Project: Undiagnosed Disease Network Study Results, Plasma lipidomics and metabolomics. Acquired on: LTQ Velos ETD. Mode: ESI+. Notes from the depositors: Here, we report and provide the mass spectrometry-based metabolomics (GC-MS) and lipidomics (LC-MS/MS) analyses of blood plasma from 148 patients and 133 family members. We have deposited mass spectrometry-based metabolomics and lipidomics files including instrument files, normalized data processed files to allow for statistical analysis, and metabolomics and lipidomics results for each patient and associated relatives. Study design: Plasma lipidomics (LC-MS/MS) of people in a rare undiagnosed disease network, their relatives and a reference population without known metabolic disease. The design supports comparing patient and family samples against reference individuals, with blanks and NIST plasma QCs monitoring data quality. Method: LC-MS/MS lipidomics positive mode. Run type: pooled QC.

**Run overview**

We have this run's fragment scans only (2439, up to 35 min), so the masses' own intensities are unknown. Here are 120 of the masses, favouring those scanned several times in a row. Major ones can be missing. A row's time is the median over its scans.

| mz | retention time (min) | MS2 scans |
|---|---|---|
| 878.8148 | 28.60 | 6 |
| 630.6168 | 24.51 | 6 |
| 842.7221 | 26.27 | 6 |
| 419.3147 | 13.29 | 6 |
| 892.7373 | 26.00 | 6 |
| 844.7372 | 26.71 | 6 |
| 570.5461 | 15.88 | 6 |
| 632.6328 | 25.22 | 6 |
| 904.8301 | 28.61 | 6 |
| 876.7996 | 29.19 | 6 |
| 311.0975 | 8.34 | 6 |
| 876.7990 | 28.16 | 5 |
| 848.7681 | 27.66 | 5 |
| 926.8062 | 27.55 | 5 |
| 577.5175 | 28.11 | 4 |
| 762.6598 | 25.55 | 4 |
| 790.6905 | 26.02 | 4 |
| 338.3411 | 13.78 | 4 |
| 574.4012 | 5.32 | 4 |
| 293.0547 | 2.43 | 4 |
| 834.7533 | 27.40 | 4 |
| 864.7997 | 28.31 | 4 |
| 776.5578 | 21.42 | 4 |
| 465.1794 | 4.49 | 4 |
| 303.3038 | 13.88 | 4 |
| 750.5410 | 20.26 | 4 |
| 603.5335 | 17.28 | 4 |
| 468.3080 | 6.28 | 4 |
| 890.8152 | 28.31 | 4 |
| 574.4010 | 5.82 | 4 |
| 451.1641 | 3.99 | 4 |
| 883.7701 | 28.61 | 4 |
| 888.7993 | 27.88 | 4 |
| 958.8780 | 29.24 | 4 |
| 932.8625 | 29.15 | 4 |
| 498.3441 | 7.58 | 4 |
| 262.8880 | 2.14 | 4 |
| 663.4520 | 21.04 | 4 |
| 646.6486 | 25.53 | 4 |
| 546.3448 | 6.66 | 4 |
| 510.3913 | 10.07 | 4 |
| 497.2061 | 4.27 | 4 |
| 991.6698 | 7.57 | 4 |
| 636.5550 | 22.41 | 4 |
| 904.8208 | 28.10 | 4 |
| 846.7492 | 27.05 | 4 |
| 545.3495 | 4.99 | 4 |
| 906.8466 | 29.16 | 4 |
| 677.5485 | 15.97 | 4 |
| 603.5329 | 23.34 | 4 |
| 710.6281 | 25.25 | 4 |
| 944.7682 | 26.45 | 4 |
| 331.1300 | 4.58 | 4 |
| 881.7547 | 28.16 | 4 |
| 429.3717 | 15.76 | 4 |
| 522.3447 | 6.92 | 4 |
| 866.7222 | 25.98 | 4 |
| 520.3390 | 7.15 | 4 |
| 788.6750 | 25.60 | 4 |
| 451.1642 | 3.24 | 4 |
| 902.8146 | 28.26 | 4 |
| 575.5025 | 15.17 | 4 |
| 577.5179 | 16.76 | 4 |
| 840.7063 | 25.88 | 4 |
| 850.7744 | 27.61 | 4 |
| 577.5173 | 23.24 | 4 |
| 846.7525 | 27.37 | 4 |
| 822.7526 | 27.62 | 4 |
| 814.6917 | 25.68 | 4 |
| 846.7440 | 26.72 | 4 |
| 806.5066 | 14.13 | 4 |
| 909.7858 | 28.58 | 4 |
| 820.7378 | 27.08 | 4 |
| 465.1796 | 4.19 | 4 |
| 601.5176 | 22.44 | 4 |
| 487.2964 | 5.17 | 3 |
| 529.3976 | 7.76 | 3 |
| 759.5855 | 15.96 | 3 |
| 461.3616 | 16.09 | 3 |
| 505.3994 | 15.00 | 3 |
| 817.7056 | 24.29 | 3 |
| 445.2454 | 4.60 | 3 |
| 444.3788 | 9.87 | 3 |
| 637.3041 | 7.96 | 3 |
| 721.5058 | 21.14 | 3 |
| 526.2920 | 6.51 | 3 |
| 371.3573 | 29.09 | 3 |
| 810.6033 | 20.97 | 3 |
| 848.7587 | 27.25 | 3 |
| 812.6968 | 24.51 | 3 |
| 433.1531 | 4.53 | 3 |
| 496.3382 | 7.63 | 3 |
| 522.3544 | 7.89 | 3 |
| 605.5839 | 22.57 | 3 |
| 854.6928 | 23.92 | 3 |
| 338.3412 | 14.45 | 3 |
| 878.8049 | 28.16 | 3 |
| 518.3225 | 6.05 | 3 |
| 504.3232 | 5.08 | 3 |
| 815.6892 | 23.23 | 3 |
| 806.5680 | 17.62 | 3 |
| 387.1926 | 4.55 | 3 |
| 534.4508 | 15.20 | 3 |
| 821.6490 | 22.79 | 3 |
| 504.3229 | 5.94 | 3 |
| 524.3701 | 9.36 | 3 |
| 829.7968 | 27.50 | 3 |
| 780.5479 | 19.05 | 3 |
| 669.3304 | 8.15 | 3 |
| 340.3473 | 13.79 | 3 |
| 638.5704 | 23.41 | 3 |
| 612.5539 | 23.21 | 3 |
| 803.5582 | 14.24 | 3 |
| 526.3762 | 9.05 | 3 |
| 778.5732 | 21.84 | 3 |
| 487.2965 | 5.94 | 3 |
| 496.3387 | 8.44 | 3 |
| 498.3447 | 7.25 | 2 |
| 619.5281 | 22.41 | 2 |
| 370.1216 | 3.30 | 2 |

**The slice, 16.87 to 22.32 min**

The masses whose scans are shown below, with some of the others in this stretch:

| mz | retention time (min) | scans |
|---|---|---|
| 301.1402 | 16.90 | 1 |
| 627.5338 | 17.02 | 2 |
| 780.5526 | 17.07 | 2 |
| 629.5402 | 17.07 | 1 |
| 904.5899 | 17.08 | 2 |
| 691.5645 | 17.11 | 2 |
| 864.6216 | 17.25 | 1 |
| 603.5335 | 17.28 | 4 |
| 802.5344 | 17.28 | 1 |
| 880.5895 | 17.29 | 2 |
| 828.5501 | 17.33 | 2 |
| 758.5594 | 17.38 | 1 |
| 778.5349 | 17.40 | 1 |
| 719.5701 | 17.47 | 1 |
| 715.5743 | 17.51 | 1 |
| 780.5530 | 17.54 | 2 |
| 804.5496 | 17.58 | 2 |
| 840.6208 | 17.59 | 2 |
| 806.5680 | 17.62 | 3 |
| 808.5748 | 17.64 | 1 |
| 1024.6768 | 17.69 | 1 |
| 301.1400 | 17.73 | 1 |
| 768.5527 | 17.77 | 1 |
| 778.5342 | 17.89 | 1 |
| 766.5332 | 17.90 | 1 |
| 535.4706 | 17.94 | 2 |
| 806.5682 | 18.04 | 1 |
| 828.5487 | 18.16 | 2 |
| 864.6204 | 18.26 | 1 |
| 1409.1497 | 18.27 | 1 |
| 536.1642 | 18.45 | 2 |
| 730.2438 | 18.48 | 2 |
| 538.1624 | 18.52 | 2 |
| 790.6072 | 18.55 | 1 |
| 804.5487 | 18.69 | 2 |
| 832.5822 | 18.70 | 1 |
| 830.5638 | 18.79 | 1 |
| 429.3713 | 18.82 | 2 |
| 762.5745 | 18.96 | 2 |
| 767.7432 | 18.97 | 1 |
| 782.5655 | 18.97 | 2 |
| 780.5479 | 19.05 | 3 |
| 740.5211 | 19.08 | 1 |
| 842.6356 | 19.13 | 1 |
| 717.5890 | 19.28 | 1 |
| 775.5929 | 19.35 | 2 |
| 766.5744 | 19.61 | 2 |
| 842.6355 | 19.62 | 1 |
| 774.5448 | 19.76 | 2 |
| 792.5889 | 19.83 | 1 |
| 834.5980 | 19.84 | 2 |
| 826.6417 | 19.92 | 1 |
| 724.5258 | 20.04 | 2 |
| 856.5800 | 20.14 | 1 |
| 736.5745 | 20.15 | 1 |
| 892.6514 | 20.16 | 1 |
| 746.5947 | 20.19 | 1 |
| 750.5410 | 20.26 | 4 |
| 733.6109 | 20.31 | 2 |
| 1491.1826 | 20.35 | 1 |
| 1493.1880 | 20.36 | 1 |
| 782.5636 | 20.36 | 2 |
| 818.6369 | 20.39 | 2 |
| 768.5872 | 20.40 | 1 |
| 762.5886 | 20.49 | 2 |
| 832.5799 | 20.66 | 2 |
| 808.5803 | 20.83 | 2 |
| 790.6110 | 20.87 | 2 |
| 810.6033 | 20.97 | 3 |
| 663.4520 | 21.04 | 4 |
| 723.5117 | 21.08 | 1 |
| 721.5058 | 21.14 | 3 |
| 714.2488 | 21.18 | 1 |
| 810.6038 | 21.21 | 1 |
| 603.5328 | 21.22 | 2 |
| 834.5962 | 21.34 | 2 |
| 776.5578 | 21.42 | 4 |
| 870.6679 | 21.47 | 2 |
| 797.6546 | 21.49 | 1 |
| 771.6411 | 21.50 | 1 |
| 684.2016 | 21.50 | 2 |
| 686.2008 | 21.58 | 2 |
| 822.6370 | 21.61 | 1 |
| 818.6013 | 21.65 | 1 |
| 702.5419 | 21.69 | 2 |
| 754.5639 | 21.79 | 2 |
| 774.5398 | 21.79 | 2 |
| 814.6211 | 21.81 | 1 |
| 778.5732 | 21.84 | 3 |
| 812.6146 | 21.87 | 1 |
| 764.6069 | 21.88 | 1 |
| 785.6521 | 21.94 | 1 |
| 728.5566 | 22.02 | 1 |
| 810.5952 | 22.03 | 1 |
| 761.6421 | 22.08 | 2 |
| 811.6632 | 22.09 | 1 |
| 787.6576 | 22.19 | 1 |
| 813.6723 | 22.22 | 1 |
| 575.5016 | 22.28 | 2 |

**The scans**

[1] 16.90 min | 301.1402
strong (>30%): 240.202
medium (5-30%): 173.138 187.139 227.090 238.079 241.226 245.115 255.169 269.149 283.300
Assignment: The ion is C16H22NaO4+. This ion alone may not settle the call.

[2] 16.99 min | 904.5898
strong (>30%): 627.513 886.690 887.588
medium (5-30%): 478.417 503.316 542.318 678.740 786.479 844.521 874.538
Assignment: Ion formula probably C47H87NO13P+. This scan alone may not settle the call.
Peaks:
- 887.588 C47H86NO12P+•

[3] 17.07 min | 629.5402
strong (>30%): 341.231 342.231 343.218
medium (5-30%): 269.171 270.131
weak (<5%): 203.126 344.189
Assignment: Ion formula probably C41H71O4+. What was isolated is the M+2 isotope of that ion.

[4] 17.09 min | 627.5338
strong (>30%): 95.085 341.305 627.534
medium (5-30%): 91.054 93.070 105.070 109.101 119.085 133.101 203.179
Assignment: Ion formula probably C41H71O4+.
Peaks:
- 91.054 C7H7+
- 93.070 C7H9+
- 95.085 C7H11+
- 105.070 C8H9+
- 109.101 C8H13+
- 119.085 C9H11+
- 133.101 C10H13+
- 203.179 C15H23+
- 341.305 C21H41O3+
- 627.534 C41H71O4+ (precursor)

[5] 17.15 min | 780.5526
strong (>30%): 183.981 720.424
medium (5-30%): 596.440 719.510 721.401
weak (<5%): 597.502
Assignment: Ion formula probably C44H79NO8P+. This scan alone may not settle the call.

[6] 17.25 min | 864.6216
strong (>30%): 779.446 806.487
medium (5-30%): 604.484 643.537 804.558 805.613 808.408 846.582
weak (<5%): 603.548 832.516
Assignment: Ion formula probably C46H90NO11S+. This scan alone may not settle the call. Some main peaks are unassigned, so the spectrum may be mixed.

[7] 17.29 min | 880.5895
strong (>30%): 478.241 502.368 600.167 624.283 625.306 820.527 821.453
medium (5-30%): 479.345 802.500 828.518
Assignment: Ion formula probably C45H87NO13P+.

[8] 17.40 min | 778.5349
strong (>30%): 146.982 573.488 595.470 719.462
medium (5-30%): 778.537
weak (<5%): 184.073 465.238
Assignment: Ion formula probably C42H78NNaO8P+.
Peaks:
- 146.982 C2H5NaO4P+
- 573.488 C37H65O4+
- 719.462 C39H69NaO8P+ (loss of C3H9N)
- 778.537 C42H78NNaO8P+ (precursor)

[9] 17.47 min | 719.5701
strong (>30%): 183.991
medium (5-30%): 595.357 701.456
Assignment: Ion formula probably C39H80N2O7P+. This scan alone may not settle the call.

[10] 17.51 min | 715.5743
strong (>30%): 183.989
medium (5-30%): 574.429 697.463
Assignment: Ion formula probably C40H80N2O6P+. This scan alone may not settle the call.

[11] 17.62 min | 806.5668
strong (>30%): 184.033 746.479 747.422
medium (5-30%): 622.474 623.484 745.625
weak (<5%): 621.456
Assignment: Ion formula probably C46H81NO8P+. This scan alone may not settle the call. Some main peaks are unassigned, so the spectrum may be mixed.

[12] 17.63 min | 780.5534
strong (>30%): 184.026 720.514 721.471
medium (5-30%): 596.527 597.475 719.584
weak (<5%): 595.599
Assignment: Ion formula probably C44H79NO8P+. This scan alone may not settle the call.

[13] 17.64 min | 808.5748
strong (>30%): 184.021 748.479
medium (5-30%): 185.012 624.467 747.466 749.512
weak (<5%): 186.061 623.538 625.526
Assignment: Ion formula probably C46H81NO8P+. What was isolated is the M+2 isotope of that ion.

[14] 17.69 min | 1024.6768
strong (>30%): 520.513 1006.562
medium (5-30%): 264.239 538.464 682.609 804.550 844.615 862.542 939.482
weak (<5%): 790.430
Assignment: Ion formula probably C52H98NO18+. Some main peaks are unassigned, so the spectrum may be mixed.

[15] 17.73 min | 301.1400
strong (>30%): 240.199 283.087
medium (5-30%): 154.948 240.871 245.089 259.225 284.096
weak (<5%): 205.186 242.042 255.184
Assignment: Ion formula probably C16H22NaO4+. This ion alone may not settle the call.

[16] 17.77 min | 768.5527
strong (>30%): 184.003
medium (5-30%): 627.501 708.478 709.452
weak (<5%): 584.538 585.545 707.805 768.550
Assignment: Ion formula probably C43H79NO8P+.

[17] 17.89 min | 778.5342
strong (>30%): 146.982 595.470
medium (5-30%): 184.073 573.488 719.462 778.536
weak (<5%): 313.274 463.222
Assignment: Ion formula probably C42H78NNaO8P+.
Peaks:
- 146.982 C2H5NaO4P+
- 463.222 C23H37NaO6P+
- 573.488 C37H65O4+
- 719.462 C39H69NaO8P+ (loss of C3H9N)
- 778.536 C42H78NNaO8P+ (precursor)

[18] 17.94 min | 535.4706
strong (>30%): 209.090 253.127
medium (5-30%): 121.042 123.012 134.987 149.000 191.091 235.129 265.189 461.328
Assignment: The ion is C34H63O4+. This scan alone may not settle the call. Some main peaks are unassigned, so the spectrum may be mixed.

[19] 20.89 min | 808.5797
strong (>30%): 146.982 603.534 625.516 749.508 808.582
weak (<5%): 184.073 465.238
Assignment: Ion formula probably C44H84NNaO8P+. Class: Glycerophospholipids.
Peaks:
- 146.982 C2H5NaO4P+
- 603.534 C39H71O4+
- 749.508 C41H75NaO8P+ (loss of C3H9N)
- 808.582 C44H84NNaO8P+ (precursor)

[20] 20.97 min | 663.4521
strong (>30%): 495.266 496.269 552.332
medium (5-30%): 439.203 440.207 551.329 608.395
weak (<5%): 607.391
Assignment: [M+H]+ of C42H63O4P, probably Tris(2,4-di-tert-butylphenyl)phosphate, CC(C)(C)c1ccc(OP(=O)(Oc2ccc(C(C)(C)C)cc2C(C)(C)C)Oc2ccc(C(C)(C)C)cc2C(C)(C)C)c(C(C)(C)C)c1.

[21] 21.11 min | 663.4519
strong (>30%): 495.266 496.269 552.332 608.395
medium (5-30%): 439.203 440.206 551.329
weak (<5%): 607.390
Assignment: [M+H]+ of C42H63O4P, probably Tris(2,4-di-tert-butylphenyl)phosphate, CC(C)(C)c1ccc(OP(=O)(Oc2ccc(C(C)(C)C)cc2C(C)(C)C)Oc2ccc(C(C)(C)C)cc2C(C)(C)C)c(C(C)(C)C)c1.

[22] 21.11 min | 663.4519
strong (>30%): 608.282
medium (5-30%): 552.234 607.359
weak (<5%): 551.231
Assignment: The ion is C42H64O4P+. This scan alone may not settle the call. Some main peaks are unassigned, so the spectrum may be mixed.

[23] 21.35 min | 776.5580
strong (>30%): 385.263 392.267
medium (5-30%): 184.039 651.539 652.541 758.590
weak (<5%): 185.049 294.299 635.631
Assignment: Ion formula probably C45H79NO7P+. This scan alone may not settle the call.

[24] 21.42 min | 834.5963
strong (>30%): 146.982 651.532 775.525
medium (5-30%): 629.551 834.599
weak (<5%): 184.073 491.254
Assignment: Ion formula probably C46H86NNaO8P+.
Peaks:
- 146.982 C2H5NaO4P+
- 629.551 C41H73O4+
- 775.525 C43H77NaO8P+ (loss of C3H9N)
- 834.599 C46H86NNaO8P+ (precursor)

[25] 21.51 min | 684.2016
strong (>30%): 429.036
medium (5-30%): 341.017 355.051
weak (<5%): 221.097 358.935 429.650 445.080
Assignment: Likely siloxane background ion. This scan alone may not settle the call.

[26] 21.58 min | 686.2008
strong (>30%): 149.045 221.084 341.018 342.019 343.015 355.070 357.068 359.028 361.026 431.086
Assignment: Fragments with one fitting formula: 149.045 C5H9O5+. No formula scored well. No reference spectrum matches.

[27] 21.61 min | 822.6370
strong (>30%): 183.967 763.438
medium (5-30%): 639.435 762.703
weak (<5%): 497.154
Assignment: Ion formula probably C48H89NO7P+. This scan alone may not settle the call. Some main peaks are unassigned, so the spectrum may be mixed.

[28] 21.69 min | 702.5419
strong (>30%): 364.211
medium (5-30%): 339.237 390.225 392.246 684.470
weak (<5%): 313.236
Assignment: The ion is C39H77NO7P+. This scan alone may not settle the call.

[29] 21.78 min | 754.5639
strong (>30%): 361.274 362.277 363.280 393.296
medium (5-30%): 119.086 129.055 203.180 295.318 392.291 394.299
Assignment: Fragments with one fitting formula: 129.055 C6H9O3+, 119.086 C9H11+. No formula scored well. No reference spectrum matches.

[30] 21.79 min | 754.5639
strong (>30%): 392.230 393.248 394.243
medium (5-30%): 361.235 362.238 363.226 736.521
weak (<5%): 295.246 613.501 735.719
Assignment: Ion formula probably C43H79NO7P+. What was isolated is the M+2 isotope of that ion.

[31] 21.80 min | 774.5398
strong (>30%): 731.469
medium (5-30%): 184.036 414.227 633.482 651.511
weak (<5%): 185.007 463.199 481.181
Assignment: Ion formula probably C43H78NNaO7P+. This scan alone may not settle the call. Some main peaks are unassigned, so the spectrum may be mixed.

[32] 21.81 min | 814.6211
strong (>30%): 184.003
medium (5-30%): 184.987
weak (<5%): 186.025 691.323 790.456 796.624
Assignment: Likely the lipid PC 38:3 (C46H86NO8P, [M+H]+). What was isolated is the M+2 isotope of that ion.

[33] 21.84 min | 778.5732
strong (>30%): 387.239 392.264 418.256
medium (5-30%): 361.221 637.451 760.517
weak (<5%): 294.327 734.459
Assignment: The ion is C45H81NO7P+. This scan alone may not settle the call.

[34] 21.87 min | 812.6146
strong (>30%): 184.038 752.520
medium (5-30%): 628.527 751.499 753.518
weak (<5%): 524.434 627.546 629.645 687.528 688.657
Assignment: The ion is C46H87NO8P+. This scan alone may not settle the call.

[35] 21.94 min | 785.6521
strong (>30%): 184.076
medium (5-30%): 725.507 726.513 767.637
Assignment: Likely the lipid SM 40:2;O2 (C45H89N2O6P, [M+H]+). This scan alone may not settle the call.
Peaks:
- 184.076 C12H10NO+

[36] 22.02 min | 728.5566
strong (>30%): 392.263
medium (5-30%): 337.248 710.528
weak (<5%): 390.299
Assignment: Ion formula probably C41H79NO7P+. Class: Glycerophospholipids. This scan alone may not settle the call.

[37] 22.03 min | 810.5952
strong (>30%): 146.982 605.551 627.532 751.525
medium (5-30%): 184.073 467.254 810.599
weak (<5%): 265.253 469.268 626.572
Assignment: The ion is C44H86NNaO8P+. This scan alone may not settle the call.
Peaks:
- 146.982 C2H5NaO4P+
- 467.254 C23H41NaO6P+
- 605.551 C39H73O4+
- 627.532 C39H72NaO4+
- 751.525 C41H77NaO8P+ (loss of C3H9N)
- 810.599 C44H86NNaO8P+ (precursor)

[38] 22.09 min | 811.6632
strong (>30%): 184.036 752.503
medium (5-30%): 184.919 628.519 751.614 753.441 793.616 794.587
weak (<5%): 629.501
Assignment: Tentatively the lipid SM 40:0;O2 (C45H93N2O6P, [M+Na]+). This scan alone may not settle the call.

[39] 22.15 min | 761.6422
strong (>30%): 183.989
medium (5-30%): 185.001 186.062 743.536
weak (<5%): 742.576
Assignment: Ion formula probably C43H88N2O6P+. What was isolated is the M+2 isotope of that ion.

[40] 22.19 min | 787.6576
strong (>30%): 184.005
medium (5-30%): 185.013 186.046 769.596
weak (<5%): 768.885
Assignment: Ion formula probably C45H90N2O6P+. What was isolated is the M+2 isotope of that ion.

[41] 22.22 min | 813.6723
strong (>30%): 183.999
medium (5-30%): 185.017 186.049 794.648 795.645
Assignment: Ion formula probably C47H92N2O6P+. What was isolated is the M+2 isotope of that ion.

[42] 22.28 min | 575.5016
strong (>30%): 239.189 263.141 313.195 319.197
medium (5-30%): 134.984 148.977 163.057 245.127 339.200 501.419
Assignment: The ion is C37H67O4+. This scan alone may not settle the call. Some main peaks are unassigned, so the spectrum may be mixed.

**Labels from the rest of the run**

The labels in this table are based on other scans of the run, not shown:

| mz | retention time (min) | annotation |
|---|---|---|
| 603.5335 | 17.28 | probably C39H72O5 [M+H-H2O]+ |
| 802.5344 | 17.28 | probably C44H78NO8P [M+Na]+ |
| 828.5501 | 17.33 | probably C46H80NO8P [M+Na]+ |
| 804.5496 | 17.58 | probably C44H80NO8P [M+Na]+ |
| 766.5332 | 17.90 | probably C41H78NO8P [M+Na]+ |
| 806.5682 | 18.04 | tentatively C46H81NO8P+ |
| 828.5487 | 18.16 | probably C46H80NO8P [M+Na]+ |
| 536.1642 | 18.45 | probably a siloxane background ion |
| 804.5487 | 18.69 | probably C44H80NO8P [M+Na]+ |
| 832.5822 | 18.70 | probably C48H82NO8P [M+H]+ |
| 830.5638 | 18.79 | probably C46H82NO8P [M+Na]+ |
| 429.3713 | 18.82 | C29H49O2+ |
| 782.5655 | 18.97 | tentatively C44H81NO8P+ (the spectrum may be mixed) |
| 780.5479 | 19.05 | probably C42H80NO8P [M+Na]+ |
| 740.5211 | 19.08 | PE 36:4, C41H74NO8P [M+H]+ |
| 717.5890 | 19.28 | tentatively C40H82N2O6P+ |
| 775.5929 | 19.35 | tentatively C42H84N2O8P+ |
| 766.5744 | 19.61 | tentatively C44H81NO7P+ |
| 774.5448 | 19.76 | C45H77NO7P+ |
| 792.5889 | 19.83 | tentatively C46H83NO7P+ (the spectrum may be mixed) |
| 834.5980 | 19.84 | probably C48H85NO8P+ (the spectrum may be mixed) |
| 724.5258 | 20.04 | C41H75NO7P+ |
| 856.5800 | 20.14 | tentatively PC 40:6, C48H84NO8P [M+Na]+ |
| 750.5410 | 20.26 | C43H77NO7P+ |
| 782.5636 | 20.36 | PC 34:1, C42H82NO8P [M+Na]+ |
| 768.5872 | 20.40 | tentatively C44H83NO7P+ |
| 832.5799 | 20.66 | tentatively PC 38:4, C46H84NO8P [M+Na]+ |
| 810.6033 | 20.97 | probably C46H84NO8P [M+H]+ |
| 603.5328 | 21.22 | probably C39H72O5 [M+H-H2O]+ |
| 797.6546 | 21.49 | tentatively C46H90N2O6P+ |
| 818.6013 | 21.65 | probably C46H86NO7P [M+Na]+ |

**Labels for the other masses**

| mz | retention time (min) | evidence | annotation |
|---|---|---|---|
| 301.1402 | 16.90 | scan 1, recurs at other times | probably C16H22NaO4+ (perhaps background, or a peak's tail) |
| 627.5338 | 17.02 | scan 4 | tentatively C41H71O4+ |
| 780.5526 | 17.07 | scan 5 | tentatively C44H79NO8P+ |
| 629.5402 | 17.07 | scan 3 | perhaps an isotope peak of C41H71O4+ |
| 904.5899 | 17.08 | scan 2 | tentatively C47H87NO13P+ |
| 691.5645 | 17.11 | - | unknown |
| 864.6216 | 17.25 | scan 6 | tentatively C46H90NO11S+ (the spectrum may be mixed) |
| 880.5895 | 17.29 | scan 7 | tentatively C45H87NO13P+ |
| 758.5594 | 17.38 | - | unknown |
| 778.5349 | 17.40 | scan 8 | tentatively C42H78NNaO8P+ |
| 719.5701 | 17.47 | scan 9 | tentatively C39H80N2O7P+ |
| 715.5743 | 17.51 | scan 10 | tentatively C40H80N2O6P+ |
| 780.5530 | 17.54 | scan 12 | tentatively C44H79NO8P+ |
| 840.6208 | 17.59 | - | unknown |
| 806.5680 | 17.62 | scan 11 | tentatively C46H81NO8P+ (the spectrum may be mixed) |
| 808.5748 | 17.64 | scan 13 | perhaps an isotope peak of C46H81NO8P+ |
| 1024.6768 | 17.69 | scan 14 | tentatively C52H98NO18+ (the spectrum may be mixed) |
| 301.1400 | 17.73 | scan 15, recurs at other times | tentatively C16H22NaO4+ (perhaps background, or a peak's tail) |
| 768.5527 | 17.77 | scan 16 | tentatively C43H79NO8P+ |
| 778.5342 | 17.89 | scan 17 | tentatively C42H78NNaO8P+ |
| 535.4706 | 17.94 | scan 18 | probably C34H63O4+ (the spectrum may be mixed) |
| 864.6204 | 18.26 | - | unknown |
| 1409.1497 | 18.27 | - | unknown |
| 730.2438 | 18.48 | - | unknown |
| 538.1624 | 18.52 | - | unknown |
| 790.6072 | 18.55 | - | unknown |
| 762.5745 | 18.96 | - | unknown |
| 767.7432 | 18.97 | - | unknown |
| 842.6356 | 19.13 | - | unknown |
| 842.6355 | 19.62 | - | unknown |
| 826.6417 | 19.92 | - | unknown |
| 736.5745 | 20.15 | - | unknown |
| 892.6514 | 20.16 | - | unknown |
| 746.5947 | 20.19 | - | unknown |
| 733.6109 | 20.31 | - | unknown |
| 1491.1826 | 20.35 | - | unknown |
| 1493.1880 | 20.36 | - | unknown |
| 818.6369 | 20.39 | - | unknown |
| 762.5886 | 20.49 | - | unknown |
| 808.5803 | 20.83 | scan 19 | tentatively C44H84NNaO8P+ |
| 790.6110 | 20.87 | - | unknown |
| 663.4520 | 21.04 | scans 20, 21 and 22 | likely Tris(2,4-di-tert-butylphenyl)phosphate, C42H63O4P [M+H]+, usually a lab contaminant |
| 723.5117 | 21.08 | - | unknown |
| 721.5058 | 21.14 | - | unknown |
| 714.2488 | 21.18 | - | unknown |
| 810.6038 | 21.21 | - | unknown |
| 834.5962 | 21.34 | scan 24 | tentatively C46H86NNaO8P+ |
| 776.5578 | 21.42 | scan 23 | tentatively C45H79NO7P+ |
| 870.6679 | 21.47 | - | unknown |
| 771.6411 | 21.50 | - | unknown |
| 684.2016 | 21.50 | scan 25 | probably a siloxane background ion |
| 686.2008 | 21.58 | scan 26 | unknown |
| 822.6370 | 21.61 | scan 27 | tentatively C48H89NO7P+ (the spectrum may be mixed) |
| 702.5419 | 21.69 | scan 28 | probably C39H77NO7P+ |
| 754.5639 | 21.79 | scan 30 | perhaps an isotope peak of C43H79NO7P+ |
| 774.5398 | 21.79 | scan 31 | tentatively C43H78NNaO7P+ (the spectrum may be mixed) |
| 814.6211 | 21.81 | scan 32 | perhaps an isotope peak of C46H87NO8P+ |
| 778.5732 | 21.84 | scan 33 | probably C45H81NO7P+ |
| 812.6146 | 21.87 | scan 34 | probably C46H87NO8P+ |
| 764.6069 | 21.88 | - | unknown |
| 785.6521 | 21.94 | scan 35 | likely SM 40:2;O2, C45H89N2O6P [M+H]+ |
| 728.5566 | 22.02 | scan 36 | tentatively C41H79NO7P+ |
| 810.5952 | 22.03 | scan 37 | probably C44H86NNaO8P+ |
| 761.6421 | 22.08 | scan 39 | perhaps an isotope peak of C43H88N2O6P+ |
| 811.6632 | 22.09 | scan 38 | tentatively SM 40:0;O2, C45H93N2O6P [M+Na]+ |
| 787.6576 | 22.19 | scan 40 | perhaps an isotope peak of C45H90N2O6P+ |
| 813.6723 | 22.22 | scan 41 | perhaps an isotope peak of C47H92N2O6P+ |
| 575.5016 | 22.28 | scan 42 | probably C37H67O4+ (the spectrum may be mixed) |